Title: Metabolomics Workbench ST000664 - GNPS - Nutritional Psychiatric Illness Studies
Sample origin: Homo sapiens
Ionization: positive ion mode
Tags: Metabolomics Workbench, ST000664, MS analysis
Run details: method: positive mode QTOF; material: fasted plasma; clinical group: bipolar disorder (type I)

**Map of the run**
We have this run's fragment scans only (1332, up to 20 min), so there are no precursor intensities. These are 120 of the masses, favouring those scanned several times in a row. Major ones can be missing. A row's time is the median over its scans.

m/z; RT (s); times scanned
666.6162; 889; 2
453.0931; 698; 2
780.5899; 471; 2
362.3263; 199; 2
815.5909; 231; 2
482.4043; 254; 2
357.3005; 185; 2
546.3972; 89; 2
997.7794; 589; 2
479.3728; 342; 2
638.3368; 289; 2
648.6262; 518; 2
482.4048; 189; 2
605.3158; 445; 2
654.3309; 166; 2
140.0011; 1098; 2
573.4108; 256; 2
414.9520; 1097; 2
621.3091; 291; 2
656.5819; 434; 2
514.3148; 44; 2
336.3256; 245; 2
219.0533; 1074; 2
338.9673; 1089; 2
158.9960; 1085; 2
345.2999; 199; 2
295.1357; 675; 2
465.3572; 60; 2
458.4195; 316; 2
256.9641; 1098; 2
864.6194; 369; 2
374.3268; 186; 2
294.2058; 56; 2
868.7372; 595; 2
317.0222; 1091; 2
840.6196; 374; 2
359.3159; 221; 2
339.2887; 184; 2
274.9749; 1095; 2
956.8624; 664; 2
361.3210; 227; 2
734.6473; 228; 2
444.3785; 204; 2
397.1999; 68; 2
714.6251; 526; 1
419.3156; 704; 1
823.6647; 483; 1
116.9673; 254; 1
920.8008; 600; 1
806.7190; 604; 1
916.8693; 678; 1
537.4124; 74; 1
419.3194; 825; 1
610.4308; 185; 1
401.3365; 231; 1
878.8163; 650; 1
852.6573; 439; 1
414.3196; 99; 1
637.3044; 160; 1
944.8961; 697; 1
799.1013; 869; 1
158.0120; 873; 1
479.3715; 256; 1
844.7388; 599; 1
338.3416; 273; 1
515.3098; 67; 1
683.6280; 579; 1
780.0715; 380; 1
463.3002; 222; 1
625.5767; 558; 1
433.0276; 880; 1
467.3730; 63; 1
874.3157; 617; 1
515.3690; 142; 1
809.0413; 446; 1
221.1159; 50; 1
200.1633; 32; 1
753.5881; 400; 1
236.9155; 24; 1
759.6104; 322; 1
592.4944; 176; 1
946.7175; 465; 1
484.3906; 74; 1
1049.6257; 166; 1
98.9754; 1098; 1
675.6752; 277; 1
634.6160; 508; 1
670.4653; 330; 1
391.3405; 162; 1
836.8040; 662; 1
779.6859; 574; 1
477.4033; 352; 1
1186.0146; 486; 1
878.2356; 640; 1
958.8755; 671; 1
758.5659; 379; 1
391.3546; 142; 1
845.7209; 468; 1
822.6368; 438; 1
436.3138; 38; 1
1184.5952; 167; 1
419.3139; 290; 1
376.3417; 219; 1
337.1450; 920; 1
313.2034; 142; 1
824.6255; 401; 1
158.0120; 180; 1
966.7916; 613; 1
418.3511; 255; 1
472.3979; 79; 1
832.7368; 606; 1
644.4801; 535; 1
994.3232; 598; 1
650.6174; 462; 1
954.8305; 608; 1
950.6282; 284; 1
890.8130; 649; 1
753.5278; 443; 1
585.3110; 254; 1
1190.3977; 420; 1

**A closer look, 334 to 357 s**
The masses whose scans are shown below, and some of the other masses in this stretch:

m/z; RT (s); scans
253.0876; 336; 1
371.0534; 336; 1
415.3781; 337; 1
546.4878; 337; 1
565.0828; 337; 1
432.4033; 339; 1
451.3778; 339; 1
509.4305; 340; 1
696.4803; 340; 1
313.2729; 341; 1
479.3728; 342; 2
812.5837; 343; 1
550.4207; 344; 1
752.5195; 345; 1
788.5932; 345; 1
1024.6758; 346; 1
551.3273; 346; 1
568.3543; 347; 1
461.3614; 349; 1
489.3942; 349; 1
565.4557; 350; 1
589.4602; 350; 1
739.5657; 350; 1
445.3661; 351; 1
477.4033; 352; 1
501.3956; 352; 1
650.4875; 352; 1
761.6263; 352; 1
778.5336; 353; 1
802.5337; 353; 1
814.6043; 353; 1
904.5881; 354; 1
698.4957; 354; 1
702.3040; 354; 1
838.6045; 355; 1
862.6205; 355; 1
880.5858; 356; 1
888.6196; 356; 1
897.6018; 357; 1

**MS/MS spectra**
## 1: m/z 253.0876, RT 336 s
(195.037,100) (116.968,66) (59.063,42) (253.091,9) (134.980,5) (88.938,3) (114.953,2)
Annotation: Tentative composition C16H13O3+. May be an in-source fragment. Much of the strong signal is not assigned to this ion.

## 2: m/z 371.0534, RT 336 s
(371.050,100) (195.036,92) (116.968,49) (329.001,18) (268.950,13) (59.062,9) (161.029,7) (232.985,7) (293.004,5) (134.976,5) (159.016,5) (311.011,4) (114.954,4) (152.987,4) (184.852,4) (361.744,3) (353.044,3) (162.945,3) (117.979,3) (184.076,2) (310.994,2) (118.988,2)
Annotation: Reads as metal adduct ion. Confidence 0.78.

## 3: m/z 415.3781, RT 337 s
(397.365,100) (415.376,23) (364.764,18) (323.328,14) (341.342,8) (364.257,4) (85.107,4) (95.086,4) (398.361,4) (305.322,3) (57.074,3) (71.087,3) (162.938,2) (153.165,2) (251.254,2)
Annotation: Ion formula C25H51O4+; adduct and structure open. A better scan would help confirm this.

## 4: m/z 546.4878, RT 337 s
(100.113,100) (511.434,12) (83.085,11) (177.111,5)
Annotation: Candidate ion formulas, none certain: C35H64NO3+ 0.58. Top candidate: [M+H]+ of C35H63NO3. Under C35H64NO3+: assigned product ions: 100.113 C6H14N+, 83.085 C6H11+.

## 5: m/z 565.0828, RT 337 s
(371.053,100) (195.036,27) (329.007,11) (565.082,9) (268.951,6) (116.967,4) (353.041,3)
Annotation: Candidate ion formulas, none certain: C16H27N2O16P2+ 0.24.

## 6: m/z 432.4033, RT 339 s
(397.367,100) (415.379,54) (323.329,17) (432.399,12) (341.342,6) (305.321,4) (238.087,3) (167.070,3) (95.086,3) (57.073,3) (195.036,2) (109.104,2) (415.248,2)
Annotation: Tentatively the lipid MG 22:0 (C25H50O4, [M+NH4]+). Confidence 0.66.
Annotated peaks:
415.379: C25H51O4+ loss of NH3
397.367: C25H49O3+ loss of H2O + NH3
341.342: C22H45O2+ loss of C3H9NO2
323.329: C22H43O+
305.321: C22H41+

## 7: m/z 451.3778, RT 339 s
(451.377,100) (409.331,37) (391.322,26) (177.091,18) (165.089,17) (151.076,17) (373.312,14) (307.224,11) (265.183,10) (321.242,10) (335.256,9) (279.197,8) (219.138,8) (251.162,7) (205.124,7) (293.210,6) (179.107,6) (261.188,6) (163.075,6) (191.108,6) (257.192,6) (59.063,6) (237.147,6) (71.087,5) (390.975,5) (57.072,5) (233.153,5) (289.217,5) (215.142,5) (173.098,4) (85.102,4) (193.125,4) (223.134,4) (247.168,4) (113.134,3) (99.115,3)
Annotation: Tentative composition C28H51O4+. A better scan would help confirm this. Confidence 0.74.
Annotated peaks:
451.377: precursor
409.331: C25H45O4+ loss of C3H6
391.322: C25H43O3+ loss of C3H8O
373.312: C25H41O2+
335.256: C21H35O3+
321.242: C20H33O3+
293.210: C18H29O3+
279.197: C17H27O3+
237.147: C14H21O3+
233.153: C15H21O2+
223.134: C13H19O3+
219.138: C14H19O2+
215.142: C15H19O+
205.124: C13H17O2+
191.108: C12H15O2+
179.107: C11H15O2+
177.091: C11H13O2+
163.075: C10H11O2+
151.076: C9H11O2+
85.102: C6H13+
71.087: C5H11+

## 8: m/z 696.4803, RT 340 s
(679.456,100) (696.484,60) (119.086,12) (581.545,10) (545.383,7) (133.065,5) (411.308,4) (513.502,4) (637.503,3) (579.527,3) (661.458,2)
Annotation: Precursor loses NH3 to 679.456. Small ions: 119.086 C9H11+.

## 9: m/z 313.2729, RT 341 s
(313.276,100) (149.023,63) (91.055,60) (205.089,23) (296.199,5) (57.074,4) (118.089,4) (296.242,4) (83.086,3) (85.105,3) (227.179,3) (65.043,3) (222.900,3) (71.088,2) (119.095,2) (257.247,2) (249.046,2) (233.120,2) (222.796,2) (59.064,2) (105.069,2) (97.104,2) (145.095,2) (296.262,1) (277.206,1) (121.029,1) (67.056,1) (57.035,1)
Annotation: Small ions: 91.055 C7H7+, 83.086 C6H11+. Possible markers: 91.055 (benzyl or tropylium).

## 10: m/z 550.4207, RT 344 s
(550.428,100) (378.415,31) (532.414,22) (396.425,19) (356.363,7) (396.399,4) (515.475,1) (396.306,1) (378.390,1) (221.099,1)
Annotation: Ion formula C29H61NO6P+; adduct and structure open. A better scan would help confirm this.

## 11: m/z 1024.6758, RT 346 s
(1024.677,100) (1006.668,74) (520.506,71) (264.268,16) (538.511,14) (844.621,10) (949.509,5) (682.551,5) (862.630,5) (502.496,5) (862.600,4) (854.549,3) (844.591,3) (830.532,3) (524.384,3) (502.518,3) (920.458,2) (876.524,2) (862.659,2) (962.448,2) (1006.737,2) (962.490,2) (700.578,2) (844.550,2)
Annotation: C52H98NO18+; most likely C52H97NO18 as [M+H]+. No structure assigned. Confidence 0.97. Class: Sphingolipids.
Annotated peaks:
1024.677: precursor
1006.668: C52H96NO17+ loss of H2O
862.630: C46H88NO13+
862.600: C49H84NO11+
854.549: C42H80NO16+
844.621: C46H86NO12+
682.551: C36H76NO10+
502.496: C34H64NO+
264.268: C18H34N+
Ranked candidates for C52H97NO18 [M+H]+:
CCCCCCCCCCCCCC=CC(O)C(COC1OC(CO)C(OC2OC(CO)C(OC3OC(CO)C(O)C(O)C3O)C(O)C2O)C(O)C1O)NC(=O)CCCCCCCCCCCCCCC (0.27)
iGb3Cer d18:1/16:0, CCCCCCCCCCCCCC=CC(O)C(COC1OC(CO)C(OC2OC(CO)C(O)C(OC3OC(CO)C(O)C(O)C3O)C2O)C(O)C1O)NC(=O)CCCCCCCCCCCCCCC (0.07)
CCCCCCCCCCCCCC=CC(O)C(COC1OC(COC2OC(COC3OC(CO)C(O)C(O)C3O)C(O)C(O)C2O)C(O)C(O)C1O)NC(=O)CCCCCCCCCCCCCCC (0.04)
something else (0.62)

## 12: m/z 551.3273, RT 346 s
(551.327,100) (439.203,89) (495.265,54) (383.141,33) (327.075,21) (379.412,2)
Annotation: Tentatively bis(2,4-ditert-butylphenyl) phenyl phosphate, CC(C)(C)c1ccc(OP(=O)(Oc2ccccc2)Oc2ccc(C(C)(C)C)cc2C(C)(C)C)c(C(C)(C)C)c1 (C34H47O4P, [M+H]+). Confidence 0.55. Class: Organic phosphoric acids and derivatives.
Annotated peaks:
551.327: precursor
495.265: C30H40O4P+ loss of C4H8
439.203: C26H32O4P+
383.141: C22H24O4P+
Ranked candidates for C34H47O4P [M+H]+:
bis(2,4-ditert-butylphenyl) phenyl phosphate, CC(C)(C)c1ccc(OP(=O)(Oc2ccccc2)Oc2ccc(C(C)(C)C)cc2C(C)(C)C)c(C(C)(C)C)c1 (0.55)
something else (0.45)

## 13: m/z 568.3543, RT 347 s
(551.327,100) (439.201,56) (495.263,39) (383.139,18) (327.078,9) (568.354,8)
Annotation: Comes out with scan 12, and together they fit one molecule, C34H47O4P, as [M+H]+ there and [M+NH4]+ here. The ion is then C34H51NO4P+.
Annotated peaks:
568.354: precursor
551.327: C34H48O4P+ loss of NH3
495.263: C30H40O4P+ loss of C4H11N
439.201: C26H32O4P+
383.139: C22H24O4P+
327.078: C18H16O4P+
Ranked candidates for C34H47O4P [M+NH4]+:
bis(2,4-ditert-butylphenyl) phenyl phosphate, CC(C)(C)c1ccc(OP(=O)(Oc2ccccc2)Oc2ccc(C(C)(C)C)cc2C(C)(C)C)c(C(C)(C)C)c1 (0.22)
CC(C)(C)c1ccc(OP(=O)(Oc2ccc(C(C)(C)C)cc2)Oc2ccc(C(C)(C)C)cc2C(C)(C)C)cc1 (in silico) (0.12)
something else (0.66)

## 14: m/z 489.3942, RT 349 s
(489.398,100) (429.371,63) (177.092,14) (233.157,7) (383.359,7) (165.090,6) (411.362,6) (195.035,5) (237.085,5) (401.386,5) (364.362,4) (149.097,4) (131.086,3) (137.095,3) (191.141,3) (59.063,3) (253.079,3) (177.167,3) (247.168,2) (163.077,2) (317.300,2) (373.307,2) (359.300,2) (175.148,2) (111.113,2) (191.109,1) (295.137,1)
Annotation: Tentative composition C31H53O4+. A better scan would help confirm this. Confidence 0.76.
Annotated peaks:
489.398: precursor
429.371: C29H49O2+ loss of C2H4O2
411.362: C29H47O+ loss of C2H6O3
177.092: C11H13O2+
165.090: C10H13O2+
149.097: C10H13O+
137.095: C9H13O+
131.086: C10H11+

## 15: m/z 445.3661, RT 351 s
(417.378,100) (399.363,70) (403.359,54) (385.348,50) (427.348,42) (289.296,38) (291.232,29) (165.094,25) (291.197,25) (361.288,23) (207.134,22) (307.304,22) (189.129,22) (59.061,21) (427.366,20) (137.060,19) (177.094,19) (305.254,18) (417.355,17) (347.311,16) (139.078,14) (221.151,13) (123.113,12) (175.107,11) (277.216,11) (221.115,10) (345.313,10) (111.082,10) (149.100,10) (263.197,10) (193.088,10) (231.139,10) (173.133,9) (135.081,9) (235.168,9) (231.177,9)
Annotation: Precursor loses C2H2O to 403.359, CH2O2 to 399.363, C2H4O2 to 385.348. Small ions: 173.133 C13H17+, 111.082 C7H11O+, 59.061 C2H7N2+.

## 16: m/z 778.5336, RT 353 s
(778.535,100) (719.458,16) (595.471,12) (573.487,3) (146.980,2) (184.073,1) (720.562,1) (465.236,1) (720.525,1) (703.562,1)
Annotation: Tentative composition C42H78NNaO8P+. Confidence 0.51.
Annotated peaks:
778.535: precursor
719.458: C39H69NaO8P+ loss of C3H9N

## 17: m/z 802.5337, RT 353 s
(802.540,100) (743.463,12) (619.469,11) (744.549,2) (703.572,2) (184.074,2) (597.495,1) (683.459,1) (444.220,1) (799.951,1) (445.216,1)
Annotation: Likely the lipid PC 36:5 (C44H78NO8P, [M+Na]+). Confidence 0.84.
Annotated peaks:
802.540: precursor
743.463: C41H69NaO8P+ loss of C3H9N

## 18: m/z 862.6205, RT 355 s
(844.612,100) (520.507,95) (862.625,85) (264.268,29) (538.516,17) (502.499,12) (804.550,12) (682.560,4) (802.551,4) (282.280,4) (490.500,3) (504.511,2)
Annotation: Tentatively the lipid Hex2Cer 34:1;O2 (C46H87NO13, [M+H]+). Confidence 0.67.
Annotated peaks:
862.625: precursor
844.612: C46H86NO12+ loss of H2O
804.550: C42H78NO13+ loss of C4H10
682.560: C40H76NO7+
520.507: C34H66NO2+
502.499: C34H64NO+
264.268: C18H34N+

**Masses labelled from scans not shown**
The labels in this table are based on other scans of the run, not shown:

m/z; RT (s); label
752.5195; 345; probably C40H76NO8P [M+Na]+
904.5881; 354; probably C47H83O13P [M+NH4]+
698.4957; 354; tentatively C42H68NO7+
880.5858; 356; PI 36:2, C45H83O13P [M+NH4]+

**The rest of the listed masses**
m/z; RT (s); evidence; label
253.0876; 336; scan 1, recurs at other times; tentatively C16H13O3+ (the spectrum may be mixed) (perhaps background, or a peak's tail)
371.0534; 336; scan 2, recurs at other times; probably a metal adduct ion (perhaps background, or a peak's tail)
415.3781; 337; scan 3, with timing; probably [M+H]+ of the molecule that gives 432.4033 (tentatively MG 22:0)
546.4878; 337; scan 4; unassigned
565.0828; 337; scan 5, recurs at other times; unassigned (perhaps background, or a peak's tail)
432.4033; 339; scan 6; tentatively MG 22:0, C25H50O4 [M+NH4]+
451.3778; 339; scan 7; tentatively C28H51O4+
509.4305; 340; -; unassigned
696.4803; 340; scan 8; unassigned
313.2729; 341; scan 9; unassigned
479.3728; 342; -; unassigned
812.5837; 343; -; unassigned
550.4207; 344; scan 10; probably C29H61NO6P+
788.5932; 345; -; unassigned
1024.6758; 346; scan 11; probably C52H97NO18 [M+H]+
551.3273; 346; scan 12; tentatively bis(2,4-ditert-butylphenyl) phenyl phosphate, C34H47O4P [M+H]+, usually a lab contaminant
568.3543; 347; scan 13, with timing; probably [M+NH4]+ of the molecule that gives 551.3273 (tentatively bis(2,4-ditert-butylphenyl) phenyl phosphate), usually a lab contaminant
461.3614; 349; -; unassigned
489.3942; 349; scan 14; tentatively C31H53O4+
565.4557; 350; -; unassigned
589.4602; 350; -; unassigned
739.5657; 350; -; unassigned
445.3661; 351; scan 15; unassigned
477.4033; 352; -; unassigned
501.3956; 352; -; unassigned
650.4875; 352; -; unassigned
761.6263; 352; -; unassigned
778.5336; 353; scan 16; tentatively C42H78NNaO8P+
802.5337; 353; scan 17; likely PC 36:5, C44H78NO8P [M+Na]+
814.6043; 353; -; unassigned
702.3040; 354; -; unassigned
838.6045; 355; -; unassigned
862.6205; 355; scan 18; tentatively Hex2Cer 34:1;O2, C46H87NO13 [M+H]+
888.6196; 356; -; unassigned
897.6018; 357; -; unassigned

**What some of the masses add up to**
- At 339 s, 2 masses probably come from one molecule, tentatively MG 22:0 (C25H50O4): 432.4033 [M+NH4]+ and 415.3781 [M+H]+.
- At 346 s, 2 masses probably come from one molecule, tentatively bis(2,4-ditert-butylphenyl) phenyl phosphate (C34H47O4P), usually a lab contaminant: 551.3273 [M+H]+ and 568.3543 [M+NH4]+.